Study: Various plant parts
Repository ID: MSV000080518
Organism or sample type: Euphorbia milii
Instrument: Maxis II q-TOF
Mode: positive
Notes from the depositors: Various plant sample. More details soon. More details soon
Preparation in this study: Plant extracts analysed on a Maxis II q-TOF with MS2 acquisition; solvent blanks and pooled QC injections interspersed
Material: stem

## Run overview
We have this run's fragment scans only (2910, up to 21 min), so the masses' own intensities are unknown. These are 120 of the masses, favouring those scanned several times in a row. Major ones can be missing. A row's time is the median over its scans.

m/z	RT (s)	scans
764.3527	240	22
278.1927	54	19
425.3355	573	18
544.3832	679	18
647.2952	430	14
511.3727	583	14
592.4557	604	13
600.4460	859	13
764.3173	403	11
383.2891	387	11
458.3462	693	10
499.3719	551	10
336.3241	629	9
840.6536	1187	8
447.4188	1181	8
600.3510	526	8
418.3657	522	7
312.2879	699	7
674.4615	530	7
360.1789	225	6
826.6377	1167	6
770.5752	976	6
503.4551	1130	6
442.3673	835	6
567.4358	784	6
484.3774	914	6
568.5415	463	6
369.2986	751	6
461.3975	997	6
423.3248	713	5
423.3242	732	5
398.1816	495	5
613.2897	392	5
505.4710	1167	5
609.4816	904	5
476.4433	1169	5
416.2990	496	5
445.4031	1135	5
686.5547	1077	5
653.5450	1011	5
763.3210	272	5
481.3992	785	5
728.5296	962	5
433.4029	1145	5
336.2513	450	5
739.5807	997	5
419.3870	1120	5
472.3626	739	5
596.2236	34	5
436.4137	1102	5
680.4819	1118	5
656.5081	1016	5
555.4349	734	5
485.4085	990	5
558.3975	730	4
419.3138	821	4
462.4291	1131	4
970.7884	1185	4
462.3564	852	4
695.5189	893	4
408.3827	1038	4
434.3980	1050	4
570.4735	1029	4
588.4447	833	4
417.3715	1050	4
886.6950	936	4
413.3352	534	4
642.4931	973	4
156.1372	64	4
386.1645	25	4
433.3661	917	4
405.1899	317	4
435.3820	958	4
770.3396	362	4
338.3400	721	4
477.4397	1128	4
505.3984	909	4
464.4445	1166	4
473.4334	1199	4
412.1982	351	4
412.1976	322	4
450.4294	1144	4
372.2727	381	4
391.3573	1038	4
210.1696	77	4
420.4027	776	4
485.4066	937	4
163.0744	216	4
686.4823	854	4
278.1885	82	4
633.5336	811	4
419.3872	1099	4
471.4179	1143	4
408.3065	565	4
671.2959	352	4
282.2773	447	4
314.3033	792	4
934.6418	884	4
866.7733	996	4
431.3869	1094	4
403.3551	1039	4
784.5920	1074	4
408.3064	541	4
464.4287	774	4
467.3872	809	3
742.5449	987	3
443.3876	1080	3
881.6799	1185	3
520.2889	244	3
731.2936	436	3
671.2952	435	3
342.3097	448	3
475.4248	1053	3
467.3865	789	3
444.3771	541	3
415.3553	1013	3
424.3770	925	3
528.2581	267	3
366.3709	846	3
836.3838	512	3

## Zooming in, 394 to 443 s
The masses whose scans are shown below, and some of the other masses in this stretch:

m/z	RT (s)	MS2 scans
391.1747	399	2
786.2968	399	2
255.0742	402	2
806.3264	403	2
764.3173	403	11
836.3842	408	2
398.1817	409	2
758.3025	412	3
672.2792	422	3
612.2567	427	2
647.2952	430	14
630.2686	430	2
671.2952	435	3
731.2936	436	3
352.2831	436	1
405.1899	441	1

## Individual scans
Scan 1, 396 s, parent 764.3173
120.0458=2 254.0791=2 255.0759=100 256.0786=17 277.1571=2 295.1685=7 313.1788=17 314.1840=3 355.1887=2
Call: Best ion formula, uncertain: C43H46N3O10+. (p = 0.53).
Assigned peaks:
- 295.1685 C20H23O2+
- 255.0759 C14H11N2O3+

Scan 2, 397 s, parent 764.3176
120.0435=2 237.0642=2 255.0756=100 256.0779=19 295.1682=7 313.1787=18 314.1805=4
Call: Best ion formula, uncertain: C43H46N3O10+. (p = 0.53).
Assigned peaks:
- 255.0756 C14H11N2O3+

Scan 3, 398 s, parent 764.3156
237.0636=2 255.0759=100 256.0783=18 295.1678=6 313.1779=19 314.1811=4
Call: Best ion formula, uncertain: C43H46N3O10+. (p = 0.53).
Assigned peaks:
- 255.0759 C14H11N2O3+

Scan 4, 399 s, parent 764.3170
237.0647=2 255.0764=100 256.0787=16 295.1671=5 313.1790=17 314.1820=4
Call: Best ion formula, uncertain: C43H46N3O10+. (p = 0.53).
Assigned peaks:
- 255.0764 C14H11N2O3+

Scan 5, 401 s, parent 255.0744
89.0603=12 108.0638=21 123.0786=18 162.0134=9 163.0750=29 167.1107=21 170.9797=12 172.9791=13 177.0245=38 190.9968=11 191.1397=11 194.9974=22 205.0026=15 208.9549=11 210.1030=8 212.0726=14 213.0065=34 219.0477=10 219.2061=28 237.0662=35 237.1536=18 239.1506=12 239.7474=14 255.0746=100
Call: Fragments with one fitting formula: 108.0638 C3H10NO3+, 89.0603 C4H9O2+. Often a marker: 89.0603 (polyethylene glycol unit); isomers are possible. No formula scored well. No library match.

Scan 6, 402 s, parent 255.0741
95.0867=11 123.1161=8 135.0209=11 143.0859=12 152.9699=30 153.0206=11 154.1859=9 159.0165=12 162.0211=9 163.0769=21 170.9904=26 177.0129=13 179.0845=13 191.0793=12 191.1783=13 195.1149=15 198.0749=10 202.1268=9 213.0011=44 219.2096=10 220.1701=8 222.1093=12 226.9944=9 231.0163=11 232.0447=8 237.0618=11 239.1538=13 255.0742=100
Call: Losses from the precursor: H2O to 237.0618. No formula scored well. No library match.

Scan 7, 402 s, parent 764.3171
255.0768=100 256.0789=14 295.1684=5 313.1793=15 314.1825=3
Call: Best ion formula, uncertain: C43H46N3O10+. (p = 0.53).
Assigned peaks:
- 313.1793 C20H25O3+
- 295.1684 C20H23O2+
- 255.0768 C14H11N2O3+

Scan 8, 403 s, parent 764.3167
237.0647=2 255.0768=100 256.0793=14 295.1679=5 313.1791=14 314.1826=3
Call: Best ion formula, uncertain: C43H46N3O10+. (p = 0.53).
Assigned peaks:
- 313.1791 C20H25O3+
- 255.0768 C14H11N2O3+

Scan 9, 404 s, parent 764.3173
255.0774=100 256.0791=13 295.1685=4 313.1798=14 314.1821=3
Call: Best ion formula, uncertain: C43H46N3O10+. (p = 0.53).
Assigned peaks:
- 313.1798 C20H25O3+
- 295.1685 C20H23O2+

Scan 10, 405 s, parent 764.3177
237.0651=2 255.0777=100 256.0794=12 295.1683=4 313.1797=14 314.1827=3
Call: Best ion formula, uncertain: C43H46N3O10+. (p = 0.53).
Assigned peaks:
- 313.1797 C20H25O3+
- 295.1683 C20H23O2+

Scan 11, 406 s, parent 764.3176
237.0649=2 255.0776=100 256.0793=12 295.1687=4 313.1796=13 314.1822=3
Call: Best ion formula, uncertain: C43H46N3O10+. (p = 0.53).
Assigned peaks:
- 313.1796 C20H25O3+
- 295.1687 C20H23O2+

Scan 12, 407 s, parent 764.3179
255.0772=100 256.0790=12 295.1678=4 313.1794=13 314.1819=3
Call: Best ion formula, uncertain: C43H46N3O10+. (p = 0.53).
Assigned peaks:
- 313.1794 C20H25O3+

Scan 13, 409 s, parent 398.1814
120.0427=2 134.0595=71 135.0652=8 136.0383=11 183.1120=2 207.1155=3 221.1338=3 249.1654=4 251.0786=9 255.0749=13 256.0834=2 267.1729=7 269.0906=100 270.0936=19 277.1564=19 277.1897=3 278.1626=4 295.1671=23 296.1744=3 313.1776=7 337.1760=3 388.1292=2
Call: No formula scored well. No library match.

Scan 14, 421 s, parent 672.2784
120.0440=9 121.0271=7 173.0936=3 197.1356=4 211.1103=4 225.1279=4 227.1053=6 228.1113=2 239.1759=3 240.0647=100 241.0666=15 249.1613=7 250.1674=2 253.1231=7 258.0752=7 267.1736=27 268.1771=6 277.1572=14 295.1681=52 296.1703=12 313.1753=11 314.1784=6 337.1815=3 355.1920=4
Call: Candidate ion formulas, none certain: C38H42NO10+, score 0.24. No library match.

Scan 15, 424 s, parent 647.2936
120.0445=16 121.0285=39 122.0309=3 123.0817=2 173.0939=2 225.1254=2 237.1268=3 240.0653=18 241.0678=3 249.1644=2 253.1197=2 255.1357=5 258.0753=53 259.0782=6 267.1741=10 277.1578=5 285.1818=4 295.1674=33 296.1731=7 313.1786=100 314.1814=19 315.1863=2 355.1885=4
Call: Ion C36H43N2O9+, likely [M+NH4]+ of C36H39NO9; structure open. (p = 0.98). Likely class: Prenol lipids.
Structure candidates for C36H39NO9 [M+NH4]+, most likely first:
- CC(=O)OC12C(OC(=O)c3ccccc3NC(=O)c3ccccc3O)C(C)C3(O)C4C=C(C)C(=O)C4C(O)C(C)=CC3C1C2(C)C (in silico), p=0.10
- something else, p=0.90
Assigned peaks:
- 277.1578 C20H21O+
- 267.1741 C19H23O+
- 258.0753 C14H12NO4+
- 240.0653 C14H10NO3+
- 121.0285 C7H5O2+
- 120.0445 C7H6NO+

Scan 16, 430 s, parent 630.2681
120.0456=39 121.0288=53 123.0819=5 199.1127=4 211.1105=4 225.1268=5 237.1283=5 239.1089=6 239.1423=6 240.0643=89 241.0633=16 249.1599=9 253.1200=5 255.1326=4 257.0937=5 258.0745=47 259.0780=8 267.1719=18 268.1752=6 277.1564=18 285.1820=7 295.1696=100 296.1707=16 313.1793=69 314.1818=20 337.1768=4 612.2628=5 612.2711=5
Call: Appears at about the same time as scan 15, and together they fit one molecule, C36H39NO9, as [M+NH4]+ there and [M+H]+ here. So this ion is probably C36H40NO9+.
Assigned peaks:
- 612.2628 C36H38NO8+
- 337.1768 C22H25O3+
- 313.1793 C20H25O3+
- 295.1696 C20H23O2+
- 285.1820 C19H25O2+
- 277.1564 C20H21O+
- 267.1719 C19H23O+
- 258.0745 C14H12NO4+
- 257.0937 C19H13O+
- 253.1200 C17H17O2+
- 240.0643 C14H10NO3+
- 239.1423 C17H19O+
- 239.1089 C16H15O2+
- 237.1283 C17H17O+
- 225.1268 C16H17O+
- 211.1105 C15H15O+
- 199.1127 C14H15O+
- 123.0819 C8H11O+
- 121.0288 C7H5O2+
- 120.0456 C7H6NO+

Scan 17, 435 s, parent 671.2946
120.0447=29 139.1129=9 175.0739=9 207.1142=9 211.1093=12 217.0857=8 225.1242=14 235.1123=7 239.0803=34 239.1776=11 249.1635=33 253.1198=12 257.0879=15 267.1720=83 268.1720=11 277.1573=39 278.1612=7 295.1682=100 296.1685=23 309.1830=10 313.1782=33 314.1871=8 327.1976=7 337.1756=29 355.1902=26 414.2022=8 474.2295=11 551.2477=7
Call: Ion C38H43N2O9+, likely [M+H]+ of C38H42N2O9; structure open. (p = 0.85). Likely class: Prenol lipids.
Structure candidates for C38H42N2O9 [M+H]+, most likely first:
- CC(=O)OCC1=CC2C(=O)C3(C=C(C)C(OC(C)=O)C3(O)C1OC(=O)c1ccccc1NC(=O)c1ccccc1N)C(C)CC1C2C1(C)C, p=0.07
- CC(=O)OCC1=CC2C(=O)C3(C=C(C)C(OC(=O)c4ccccc4NC(=O)c4ccccc4N)C3(O)C1OC(C)=O)C(C)CC1C2C1(C)C, p=0.04
- something else, p=0.89
Assigned peaks:
- 474.2295 C29H32NO5+
- 355.1902 C22H27O4+
- 257.0879 C8H17O9+
- 249.1635 C19H21+
- 239.0803 C14H11N2O2+
- 235.1123 C17H15O+
- 225.1242 C11H17N2O3+
- 217.0857 C13H13O3+
- 175.0739 C11H11O2+
- 139.1129 C9H15O+
- 120.0447 C7H6NO+

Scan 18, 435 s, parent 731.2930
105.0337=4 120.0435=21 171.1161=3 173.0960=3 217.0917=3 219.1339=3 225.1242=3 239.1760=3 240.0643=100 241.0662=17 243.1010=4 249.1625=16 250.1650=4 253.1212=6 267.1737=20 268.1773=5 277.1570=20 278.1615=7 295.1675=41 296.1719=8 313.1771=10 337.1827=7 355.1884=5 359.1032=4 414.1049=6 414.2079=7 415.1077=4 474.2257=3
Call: Candidate ion formulas, none certain: C38H43N4O11+, score 0.13; C41H44N2NaO9+, score 0.10. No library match.

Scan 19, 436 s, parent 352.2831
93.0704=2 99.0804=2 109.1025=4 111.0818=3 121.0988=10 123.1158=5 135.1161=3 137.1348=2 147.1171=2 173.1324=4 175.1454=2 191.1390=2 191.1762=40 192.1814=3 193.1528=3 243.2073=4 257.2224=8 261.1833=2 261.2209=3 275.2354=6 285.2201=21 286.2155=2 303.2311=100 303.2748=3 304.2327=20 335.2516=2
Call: Ion C21H38NO3+, likely [M+NH4]+ of C21H34O3; structure open. (p = 0.95).
Assigned peaks:
- 303.2311 C20H31O2+
- 285.2201 C20H29O+
- 275.2354 C19H31O+
- 173.1324 C13H17+
- 123.1158 C9H15+
- 109.1025 C8H13+

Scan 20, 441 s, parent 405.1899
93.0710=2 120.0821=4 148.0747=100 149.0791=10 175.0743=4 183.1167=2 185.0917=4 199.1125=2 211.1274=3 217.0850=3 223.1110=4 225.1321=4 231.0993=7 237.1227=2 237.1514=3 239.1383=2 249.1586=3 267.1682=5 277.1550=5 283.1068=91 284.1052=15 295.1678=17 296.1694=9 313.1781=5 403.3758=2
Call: Reads as metal adduct ion. (p = 0.57)

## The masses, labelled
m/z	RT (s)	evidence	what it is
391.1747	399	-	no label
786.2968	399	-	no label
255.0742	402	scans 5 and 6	no label
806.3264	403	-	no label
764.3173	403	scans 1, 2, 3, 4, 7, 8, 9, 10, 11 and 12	tentatively C43H46N3O10+
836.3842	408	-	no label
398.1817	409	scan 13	no label
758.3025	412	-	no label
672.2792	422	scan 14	no label
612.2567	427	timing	probably [M+H-H2O]+ of the molecule that gives 647.2952 (C36H39NO9)
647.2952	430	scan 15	probably C36H39NO9 [M+NH4]+
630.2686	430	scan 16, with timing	probably [M+H]+ of the molecule that gives 647.2952 (C36H39NO9)
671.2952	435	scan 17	probably C38H42N2O9 [M+H]+
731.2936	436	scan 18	no label
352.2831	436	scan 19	probably C21H34O3 [M+NH4]+
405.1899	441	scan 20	probably a metal adduct ion

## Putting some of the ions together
- At 430 s, 3 masses probably come from one molecule, C36H39NO9: 647.2952 [M+NH4]+, 630.2686 [M+H]+ and 612.2567 [M+H-H2O]+.